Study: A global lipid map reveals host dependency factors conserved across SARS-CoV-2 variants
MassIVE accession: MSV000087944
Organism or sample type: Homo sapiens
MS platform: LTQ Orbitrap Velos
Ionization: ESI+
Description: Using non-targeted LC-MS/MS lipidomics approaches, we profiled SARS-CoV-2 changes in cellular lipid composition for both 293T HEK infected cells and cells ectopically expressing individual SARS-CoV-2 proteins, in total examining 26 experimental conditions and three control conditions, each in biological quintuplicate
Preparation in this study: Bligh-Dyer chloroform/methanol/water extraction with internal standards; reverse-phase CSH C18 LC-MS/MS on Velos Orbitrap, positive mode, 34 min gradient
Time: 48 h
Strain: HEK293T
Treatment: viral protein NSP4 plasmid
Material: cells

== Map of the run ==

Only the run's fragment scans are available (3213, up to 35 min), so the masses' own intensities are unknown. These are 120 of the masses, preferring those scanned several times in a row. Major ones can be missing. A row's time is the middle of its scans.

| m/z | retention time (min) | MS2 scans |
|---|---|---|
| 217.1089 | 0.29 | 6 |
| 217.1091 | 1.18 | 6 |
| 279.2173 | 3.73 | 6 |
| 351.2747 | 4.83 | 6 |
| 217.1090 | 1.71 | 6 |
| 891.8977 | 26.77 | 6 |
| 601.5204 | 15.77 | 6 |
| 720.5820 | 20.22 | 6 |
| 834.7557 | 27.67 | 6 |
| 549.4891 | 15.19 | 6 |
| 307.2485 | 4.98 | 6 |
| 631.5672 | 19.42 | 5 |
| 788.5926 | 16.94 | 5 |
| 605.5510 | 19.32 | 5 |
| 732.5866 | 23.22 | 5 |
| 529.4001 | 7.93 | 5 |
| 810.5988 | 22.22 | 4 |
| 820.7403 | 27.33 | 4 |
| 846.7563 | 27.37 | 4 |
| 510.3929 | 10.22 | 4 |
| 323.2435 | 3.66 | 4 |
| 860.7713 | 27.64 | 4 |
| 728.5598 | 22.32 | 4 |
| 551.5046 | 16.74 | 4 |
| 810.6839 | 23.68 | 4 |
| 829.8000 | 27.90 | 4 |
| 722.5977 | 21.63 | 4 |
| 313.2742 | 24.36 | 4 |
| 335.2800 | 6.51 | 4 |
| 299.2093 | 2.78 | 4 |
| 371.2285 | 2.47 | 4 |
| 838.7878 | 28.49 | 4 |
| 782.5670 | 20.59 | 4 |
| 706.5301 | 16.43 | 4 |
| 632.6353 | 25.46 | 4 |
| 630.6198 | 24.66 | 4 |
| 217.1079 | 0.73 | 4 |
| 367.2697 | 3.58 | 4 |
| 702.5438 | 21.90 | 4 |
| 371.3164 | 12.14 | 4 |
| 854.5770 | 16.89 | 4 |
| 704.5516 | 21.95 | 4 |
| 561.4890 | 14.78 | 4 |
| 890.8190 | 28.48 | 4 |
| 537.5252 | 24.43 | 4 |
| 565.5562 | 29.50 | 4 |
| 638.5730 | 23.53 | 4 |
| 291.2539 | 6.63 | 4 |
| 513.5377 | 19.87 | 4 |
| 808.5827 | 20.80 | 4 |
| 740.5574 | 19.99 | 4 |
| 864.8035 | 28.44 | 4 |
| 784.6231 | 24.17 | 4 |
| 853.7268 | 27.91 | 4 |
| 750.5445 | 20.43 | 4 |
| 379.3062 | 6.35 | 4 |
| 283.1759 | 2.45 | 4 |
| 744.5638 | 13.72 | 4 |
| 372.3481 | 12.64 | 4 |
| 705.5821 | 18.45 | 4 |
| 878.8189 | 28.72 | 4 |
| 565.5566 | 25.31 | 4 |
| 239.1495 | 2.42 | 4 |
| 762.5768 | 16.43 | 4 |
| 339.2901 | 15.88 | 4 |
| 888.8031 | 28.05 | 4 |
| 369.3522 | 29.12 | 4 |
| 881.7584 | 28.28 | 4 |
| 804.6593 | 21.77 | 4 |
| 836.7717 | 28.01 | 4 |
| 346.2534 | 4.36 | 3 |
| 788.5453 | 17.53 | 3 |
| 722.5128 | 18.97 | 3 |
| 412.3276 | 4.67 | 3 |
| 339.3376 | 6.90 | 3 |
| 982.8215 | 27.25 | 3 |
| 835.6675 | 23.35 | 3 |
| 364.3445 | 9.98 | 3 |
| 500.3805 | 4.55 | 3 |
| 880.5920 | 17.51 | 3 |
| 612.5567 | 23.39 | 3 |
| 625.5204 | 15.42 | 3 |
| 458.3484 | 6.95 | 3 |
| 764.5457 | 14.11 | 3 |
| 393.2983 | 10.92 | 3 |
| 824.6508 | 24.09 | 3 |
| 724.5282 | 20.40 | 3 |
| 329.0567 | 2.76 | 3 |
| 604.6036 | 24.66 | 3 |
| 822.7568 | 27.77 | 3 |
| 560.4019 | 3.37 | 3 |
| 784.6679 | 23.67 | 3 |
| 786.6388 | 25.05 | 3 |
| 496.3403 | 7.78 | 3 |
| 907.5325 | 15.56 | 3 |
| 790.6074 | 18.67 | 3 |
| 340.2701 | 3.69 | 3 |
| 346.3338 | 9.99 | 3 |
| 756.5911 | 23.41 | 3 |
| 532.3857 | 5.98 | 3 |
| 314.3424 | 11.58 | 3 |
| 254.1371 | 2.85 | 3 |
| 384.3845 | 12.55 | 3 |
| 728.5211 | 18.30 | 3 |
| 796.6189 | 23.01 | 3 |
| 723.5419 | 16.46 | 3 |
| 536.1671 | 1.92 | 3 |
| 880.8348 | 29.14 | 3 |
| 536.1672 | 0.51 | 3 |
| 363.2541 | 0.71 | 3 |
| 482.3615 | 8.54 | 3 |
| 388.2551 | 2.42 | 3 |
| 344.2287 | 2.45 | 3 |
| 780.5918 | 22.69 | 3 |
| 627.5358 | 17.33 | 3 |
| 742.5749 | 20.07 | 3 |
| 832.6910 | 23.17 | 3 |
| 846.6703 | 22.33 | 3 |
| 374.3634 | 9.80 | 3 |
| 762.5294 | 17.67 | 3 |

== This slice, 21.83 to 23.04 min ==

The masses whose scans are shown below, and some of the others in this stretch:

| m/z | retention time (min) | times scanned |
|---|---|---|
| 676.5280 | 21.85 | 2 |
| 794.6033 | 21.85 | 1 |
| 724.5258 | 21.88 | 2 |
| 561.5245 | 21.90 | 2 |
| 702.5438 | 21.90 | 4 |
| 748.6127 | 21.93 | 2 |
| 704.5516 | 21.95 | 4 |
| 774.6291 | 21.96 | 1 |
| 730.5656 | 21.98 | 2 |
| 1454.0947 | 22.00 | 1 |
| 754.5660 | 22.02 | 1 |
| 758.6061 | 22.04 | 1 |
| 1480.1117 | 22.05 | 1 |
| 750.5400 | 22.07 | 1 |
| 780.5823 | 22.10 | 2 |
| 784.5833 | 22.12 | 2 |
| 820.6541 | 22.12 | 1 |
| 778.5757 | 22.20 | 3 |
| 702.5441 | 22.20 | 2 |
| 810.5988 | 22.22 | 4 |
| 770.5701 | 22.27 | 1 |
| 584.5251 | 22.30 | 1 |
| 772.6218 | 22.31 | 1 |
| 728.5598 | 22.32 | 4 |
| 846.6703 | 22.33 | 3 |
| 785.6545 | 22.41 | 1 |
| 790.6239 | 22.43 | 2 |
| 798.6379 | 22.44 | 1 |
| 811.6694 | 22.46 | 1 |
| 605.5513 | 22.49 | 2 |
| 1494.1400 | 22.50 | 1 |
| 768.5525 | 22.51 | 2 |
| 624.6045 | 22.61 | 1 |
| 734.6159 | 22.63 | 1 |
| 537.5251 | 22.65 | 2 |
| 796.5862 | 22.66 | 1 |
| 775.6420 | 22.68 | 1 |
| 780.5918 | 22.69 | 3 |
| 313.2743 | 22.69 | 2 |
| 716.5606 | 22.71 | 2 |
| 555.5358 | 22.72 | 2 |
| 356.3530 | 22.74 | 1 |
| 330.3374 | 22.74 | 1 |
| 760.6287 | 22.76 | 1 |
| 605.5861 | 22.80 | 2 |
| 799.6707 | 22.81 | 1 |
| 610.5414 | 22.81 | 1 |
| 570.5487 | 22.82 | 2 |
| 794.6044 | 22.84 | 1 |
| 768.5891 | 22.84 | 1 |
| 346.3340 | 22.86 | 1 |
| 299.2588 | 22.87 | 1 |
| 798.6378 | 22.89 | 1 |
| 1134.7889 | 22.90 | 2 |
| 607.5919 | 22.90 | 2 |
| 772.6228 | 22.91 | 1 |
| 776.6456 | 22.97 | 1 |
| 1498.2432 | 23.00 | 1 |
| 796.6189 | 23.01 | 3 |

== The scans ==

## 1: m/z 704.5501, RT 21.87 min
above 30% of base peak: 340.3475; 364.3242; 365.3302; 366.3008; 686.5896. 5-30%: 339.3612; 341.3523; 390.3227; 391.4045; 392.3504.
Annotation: Best ion formula, uncertain: C39H77NO7P+. What was isolated is the M+2 isotope of that ion.

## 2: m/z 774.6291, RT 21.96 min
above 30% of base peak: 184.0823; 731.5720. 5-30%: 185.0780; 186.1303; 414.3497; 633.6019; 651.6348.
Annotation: Best ion formula, uncertain: C44H87NO7P+. What was isolated is the M+2 isotope of that ion.

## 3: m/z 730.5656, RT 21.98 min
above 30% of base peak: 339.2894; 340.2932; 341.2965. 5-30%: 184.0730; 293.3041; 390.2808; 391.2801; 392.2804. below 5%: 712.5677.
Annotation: Best ion formula, uncertain: C41H79NO7P+. What was isolated is the M+2 isotope of that ion.

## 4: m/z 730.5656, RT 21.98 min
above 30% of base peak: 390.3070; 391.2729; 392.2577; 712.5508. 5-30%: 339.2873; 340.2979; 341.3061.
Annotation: Best ion formula, uncertain: C41H79NO7P+. What was isolated is the M+2 isotope of that ion.

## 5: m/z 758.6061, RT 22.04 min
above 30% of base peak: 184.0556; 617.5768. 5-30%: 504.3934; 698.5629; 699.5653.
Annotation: Best ion formula, uncertain: C43H85NO7P+. A better scan would help confirm this. Much of the strong signal is not assigned to this ion.

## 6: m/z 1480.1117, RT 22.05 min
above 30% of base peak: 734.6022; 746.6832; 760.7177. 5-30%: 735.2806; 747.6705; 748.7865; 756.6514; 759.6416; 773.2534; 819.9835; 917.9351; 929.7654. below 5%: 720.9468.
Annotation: Best ion formula, uncertain: C84H157N2O14P2+. Another ion of the same compound would help confirm this. Much of the strong signal is not assigned to this ion.

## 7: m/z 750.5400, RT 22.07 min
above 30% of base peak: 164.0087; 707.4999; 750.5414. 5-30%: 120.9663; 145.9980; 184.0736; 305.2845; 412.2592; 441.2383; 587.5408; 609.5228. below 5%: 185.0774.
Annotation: Best ion formula, uncertain: C41H78NNaO7P+. Another ion of the same compound would help confirm this.
Peak assignments:
- m/z 145.9980 C2H6NNaO3P+
- m/z 164.0087 C2H8NNaO4P+
- m/z 305.2845 C21H37O+
- m/z 412.2592 C20H40NNaO4P+
- m/z 441.2383 C21H39NaO6P+
- m/z 609.5228 C39H70NaO3+ (C2H8NO4P lost)
- m/z 707.4999 C39H73NaO7P+ (C2H5N lost)
- m/z 750.5414 precursor

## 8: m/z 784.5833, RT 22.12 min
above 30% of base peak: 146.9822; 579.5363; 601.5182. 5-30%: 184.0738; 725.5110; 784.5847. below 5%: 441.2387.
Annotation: Best ion formula, uncertain: C42H84NNaO8P+.
Peak assignments:
- m/z 146.9822 C2H5NaO4P+
- m/z 441.2387 C21H39NaO6P+
- m/z 579.5363 C37H71O4+
- m/z 725.5110 C39H75NaO8P+ (C3H9N lost)
- m/z 784.5847 precursor

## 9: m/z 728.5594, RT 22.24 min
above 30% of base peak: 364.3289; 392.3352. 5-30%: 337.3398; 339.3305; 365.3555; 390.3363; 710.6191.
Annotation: Best ion formula, uncertain: C41H79NO7P+. A better scan would help confirm this.

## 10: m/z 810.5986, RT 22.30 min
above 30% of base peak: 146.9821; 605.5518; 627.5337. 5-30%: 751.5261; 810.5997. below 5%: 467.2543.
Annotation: Best ion formula, uncertain: C44H86NNaO8P+. A better scan would help confirm this.
Peak assignments:
- m/z 146.9821 C2H5NaO4P+
- m/z 467.2543 C23H41NaO6P+
- m/z 605.5518 C39H73O4+
- m/z 751.5261 C41H77NaO8P+ (C3H9N lost)
- m/z 810.5997 precursor

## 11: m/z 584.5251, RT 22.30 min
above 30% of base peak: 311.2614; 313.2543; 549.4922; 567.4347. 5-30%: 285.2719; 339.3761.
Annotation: Best ion formula, uncertain: C35H70NO5+.

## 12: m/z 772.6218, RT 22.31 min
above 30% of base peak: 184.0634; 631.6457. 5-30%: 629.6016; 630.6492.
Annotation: Best ion formula, uncertain: C44H87NO7P+.

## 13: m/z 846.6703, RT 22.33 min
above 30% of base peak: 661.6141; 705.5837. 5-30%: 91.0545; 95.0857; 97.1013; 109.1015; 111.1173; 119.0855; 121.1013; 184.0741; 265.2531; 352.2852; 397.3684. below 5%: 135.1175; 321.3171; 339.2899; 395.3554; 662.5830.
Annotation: Small ions: 121.1013 C9H13+, 119.0855 C9H11+, 111.1173 C8H15+, 109.1015 C8H13+, 97.1013 C7H13+, 95.0857 C7H11+, 91.0545 C7H7+.

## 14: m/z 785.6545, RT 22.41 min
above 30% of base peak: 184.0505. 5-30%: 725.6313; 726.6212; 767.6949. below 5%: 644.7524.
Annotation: Ion C45H90N2O6P+, likely [M+H]+ of C45H89N2O6P; structure open. A better scan would help confirm this.
Peak assignments:
- m/z 725.6313 C43H86N2O4P+ (C2H4O2 lost)

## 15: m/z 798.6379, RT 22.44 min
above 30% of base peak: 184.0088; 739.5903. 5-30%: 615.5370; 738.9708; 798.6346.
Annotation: Best ion formula, uncertain: C46H89NO7P+. A better scan would help confirm this.

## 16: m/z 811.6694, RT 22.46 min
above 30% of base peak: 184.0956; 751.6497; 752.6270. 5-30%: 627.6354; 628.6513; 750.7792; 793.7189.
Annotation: Best ion formula, uncertain: C47H92N2O6P+. A better scan would help confirm this.

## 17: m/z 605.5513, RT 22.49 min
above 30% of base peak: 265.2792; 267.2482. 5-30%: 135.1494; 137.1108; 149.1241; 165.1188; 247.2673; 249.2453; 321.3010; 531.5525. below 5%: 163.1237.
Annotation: Best ion formula, uncertain: C39H73O4+. A better scan would help confirm this. Much of the strong signal is not assigned to this ion.

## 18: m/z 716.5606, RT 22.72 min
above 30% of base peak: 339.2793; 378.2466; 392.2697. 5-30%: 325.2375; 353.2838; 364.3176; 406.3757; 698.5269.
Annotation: Ion formula C40H79NO7P+; adduct and structure open. A better scan would help confirm this.
Peak assignments:
- m/z 325.2375 C19H33O4+
- m/z 353.2838 C25H37O+
- m/z 698.5269 C40H75O7P+•

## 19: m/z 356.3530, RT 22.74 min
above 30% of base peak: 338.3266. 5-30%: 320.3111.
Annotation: Ion formula C22H46NO2+; adduct and structure open. Much of the strong signal is not assigned to this ion.

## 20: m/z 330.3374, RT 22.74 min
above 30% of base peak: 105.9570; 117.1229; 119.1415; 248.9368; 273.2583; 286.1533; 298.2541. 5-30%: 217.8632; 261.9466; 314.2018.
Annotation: Best ion formula, uncertain: C20H44NO2+. Much of the strong signal is not assigned to this ion.

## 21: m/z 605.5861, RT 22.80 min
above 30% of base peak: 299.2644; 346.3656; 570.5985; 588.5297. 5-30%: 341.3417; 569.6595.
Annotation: Reads as inorganic or metal-containing ion. A better scan would help confirm this.

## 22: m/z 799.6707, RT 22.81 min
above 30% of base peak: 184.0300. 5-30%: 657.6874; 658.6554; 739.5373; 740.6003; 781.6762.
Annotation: Best ion formula, uncertain: C46H92N2O6P+. A better scan would help confirm this.

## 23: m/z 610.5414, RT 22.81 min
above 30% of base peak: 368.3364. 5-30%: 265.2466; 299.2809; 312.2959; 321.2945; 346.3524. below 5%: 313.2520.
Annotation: Best ion formula, uncertain: C37H72NO5+. A better scan would help confirm this.

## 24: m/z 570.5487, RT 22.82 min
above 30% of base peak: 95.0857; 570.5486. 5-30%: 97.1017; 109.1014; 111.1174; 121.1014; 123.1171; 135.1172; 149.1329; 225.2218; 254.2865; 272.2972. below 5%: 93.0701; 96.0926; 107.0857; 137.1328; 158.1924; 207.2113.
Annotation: Small ions: 149.1329 C11H17+, 137.1328 C10H17+, 135.1172 C10H15+, 123.1171 C9H15+, 121.1014 C9H13+, 111.1174 C8H15+, 109.1014 C8H13+, 107.0857 C8H11+, 97.1017 C7H13+, 95.0857 C7H11+, 93.0701 C7H9+.

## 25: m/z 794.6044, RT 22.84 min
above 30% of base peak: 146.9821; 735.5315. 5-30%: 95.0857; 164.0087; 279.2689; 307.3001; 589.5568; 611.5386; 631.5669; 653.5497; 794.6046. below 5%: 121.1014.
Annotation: A weak lead: PC O-36:2, C44H86NO7P, [M+Na]+.
Peak assignments:
- m/z 95.0857 C7H11+
- m/z 121.1014 C9H13+
- m/z 146.9821 C2H5NaO4P+
- m/z 164.0087 C2H8NNaO4P+
- m/z 279.2689 C19H35O+
- m/z 307.3001 C21H39O+
- m/z 589.5568 C39H73O3+
- m/z 611.5386 C39H72NaO3+ (C5H14NO4P lost)
- m/z 735.5315 C41H77NaO7P+ (C3H9N lost)
- m/z 794.6046 precursor

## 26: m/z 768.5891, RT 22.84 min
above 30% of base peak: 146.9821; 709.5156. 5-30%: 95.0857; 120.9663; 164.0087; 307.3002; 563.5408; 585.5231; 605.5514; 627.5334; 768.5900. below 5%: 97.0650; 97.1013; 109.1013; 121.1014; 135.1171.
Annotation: A weak lead: PC O-34:1, C42H84NO7P, [M+Na]+.
Peak assignments:
- m/z 95.0857 C7H11+
- m/z 97.0650 C6H9O+
- m/z 97.1013 C7H13+
- m/z 109.1013 C8H13+
- m/z 121.1014 C9H13+
- m/z 135.1171 C10H15+
- m/z 146.9821 C2H5NaO4P+
- m/z 164.0087 C2H8NNaO4P+
- m/z 307.3002 C21H39O+
- m/z 585.5231 C37H70NaO3+ (C5H14NO4P lost)
- m/z 709.5156 C39H75NaO7P+ (C3H9N lost)
- m/z 768.5900 precursor

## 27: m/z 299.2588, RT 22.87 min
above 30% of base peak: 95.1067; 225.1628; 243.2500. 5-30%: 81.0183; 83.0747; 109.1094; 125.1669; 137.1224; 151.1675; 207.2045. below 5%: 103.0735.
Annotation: Ion formula C18H35O3+; adduct and structure open. A better scan would help confirm this. Much of the strong signal is not assigned to this ion.

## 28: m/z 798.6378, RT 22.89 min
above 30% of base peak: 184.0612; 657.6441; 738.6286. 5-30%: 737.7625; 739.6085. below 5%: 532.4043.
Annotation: Probably PC O-38:3, C46H88NO7P, as [M+H]+. A better scan would help confirm this.
Peak assignments:
- m/z 184.0612 C8H10NO4+
- m/z 657.6441 C44H83NO2+•

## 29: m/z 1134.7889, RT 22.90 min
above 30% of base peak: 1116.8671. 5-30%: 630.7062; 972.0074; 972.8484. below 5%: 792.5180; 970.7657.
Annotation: Best ion formula, uncertain: C60H112NO18+. A better scan would help confirm this.

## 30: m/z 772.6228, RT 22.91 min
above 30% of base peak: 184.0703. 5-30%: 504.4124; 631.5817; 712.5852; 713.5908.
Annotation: Comes out with scan 25, and the two masses fit one molecule, C44H86NO7P, as [M+Na]+ there and [M+H]+ here. That would make the ion C44H87NO7P+.

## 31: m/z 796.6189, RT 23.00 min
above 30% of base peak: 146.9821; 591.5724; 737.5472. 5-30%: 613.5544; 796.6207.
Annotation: Best ion formula, uncertain: C44H88NNaO7P+. Class: Glycerophospholipids.
Peak assignments:
- m/z 146.9821 C2H5NaO4P+
- m/z 591.5724 C39H75O3+
- m/z 613.5544 C39H74NaO3+ (C5H14NO4P lost)
- m/z 737.5472 C41H79NaO7P+ (C3H9N lost)
- m/z 796.6207 precursor

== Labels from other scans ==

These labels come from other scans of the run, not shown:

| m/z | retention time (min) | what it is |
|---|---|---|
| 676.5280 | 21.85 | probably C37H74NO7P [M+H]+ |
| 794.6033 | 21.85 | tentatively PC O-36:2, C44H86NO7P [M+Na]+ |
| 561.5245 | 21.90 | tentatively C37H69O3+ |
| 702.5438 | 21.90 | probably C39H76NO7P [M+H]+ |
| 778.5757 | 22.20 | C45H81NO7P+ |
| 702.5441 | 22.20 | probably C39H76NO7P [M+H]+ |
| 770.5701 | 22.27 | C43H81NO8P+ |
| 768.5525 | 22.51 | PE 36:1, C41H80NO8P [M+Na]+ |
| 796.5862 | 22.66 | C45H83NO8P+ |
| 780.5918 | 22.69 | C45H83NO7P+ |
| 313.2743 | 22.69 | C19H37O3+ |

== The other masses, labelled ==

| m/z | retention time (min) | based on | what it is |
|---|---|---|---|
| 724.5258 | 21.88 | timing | probably [M+Na]+ of the molecule that gives 702.5438 (C39H76NO7P) |
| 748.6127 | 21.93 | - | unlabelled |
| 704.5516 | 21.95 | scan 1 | perhaps an isotope peak of C39H77NO7P+ |
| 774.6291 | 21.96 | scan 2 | perhaps an isotope peak of C44H87NO7P+ |
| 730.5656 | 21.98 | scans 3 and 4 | perhaps an isotope peak of C41H79NO7P+ |
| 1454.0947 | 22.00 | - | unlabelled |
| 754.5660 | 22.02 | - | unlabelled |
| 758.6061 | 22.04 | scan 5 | tentatively C43H85NO7P+ (the spectrum may be mixed) |
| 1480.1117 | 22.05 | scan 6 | tentatively C84H157N2O14P2+ (the spectrum may be mixed) |
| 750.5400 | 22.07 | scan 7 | tentatively C41H78NNaO7P+ |
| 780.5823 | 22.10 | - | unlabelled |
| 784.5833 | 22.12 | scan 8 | tentatively C42H84NNaO8P+ |
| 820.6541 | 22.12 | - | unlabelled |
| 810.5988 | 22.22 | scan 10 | tentatively C44H86NNaO8P+ |
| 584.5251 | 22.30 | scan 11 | tentatively C35H70NO5+ |
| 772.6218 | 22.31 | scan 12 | tentatively C44H87NO7P+ |
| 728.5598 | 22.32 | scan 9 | tentatively C41H79NO7P+ |
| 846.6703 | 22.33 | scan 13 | unlabelled |
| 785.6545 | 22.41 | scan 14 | probably C45H89N2O6P [M+H]+ |
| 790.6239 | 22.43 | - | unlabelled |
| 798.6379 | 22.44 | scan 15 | tentatively C46H89NO7P+ |
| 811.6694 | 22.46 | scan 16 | tentatively C47H92N2O6P+ |
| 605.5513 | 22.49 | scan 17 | tentatively C39H73O4+ (the spectrum may be mixed) |
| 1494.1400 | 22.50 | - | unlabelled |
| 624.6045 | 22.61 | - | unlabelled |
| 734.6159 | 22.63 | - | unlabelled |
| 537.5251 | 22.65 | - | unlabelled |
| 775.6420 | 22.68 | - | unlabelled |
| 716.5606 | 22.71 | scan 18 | probably C40H79NO7P+ |
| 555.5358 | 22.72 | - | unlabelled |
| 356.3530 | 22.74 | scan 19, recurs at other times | probably C22H46NO2+ (the spectrum may be mixed) (perhaps background, or a peak's tail) |
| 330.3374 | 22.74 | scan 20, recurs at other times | tentatively C20H44NO2+ (the spectrum may be mixed) (perhaps background, or a peak's tail) |
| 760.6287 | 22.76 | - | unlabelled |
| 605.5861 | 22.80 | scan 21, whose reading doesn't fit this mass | unlabelled |
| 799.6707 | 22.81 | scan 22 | tentatively C46H92N2O6P+ |
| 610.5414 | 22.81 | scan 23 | tentatively C37H72NO5+ |
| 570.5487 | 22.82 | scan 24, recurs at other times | unlabelled (perhaps background, or a peak's tail) |
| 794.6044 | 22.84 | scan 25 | tentatively PC O-36:2, C44H86NO7P [M+Na]+ |
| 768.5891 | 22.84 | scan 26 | tentatively PC O-34:1, C42H84NO7P [M+Na]+ |
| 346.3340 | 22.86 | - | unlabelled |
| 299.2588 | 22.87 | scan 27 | probably C18H35O3+ (the spectrum may be mixed) |
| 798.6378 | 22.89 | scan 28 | likely PC O-38:3, C46H88NO7P [M+H]+ |
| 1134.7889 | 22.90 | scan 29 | tentatively C60H112NO18+ |
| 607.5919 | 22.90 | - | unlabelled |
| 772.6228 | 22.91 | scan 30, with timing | probably [M+H]+ of the molecule that gives 794.6044 (tentatively PC O-36:2) |
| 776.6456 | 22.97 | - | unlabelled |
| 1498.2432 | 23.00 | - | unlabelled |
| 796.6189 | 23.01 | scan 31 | tentatively C44H88NNaO7P+ |

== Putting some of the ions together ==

- At 21.90 min, 2 masses probably come from one molecule, C39H76NO7P: 702.5438 [M+H]+ and 724.5258 [M+Na]+.
- At 22.84 min, 2 masses probably come from one molecule, tentatively PC O-36:2 (C44H86NO7P): 794.6044 [M+Na]+ and 772.6228 [M+H]+.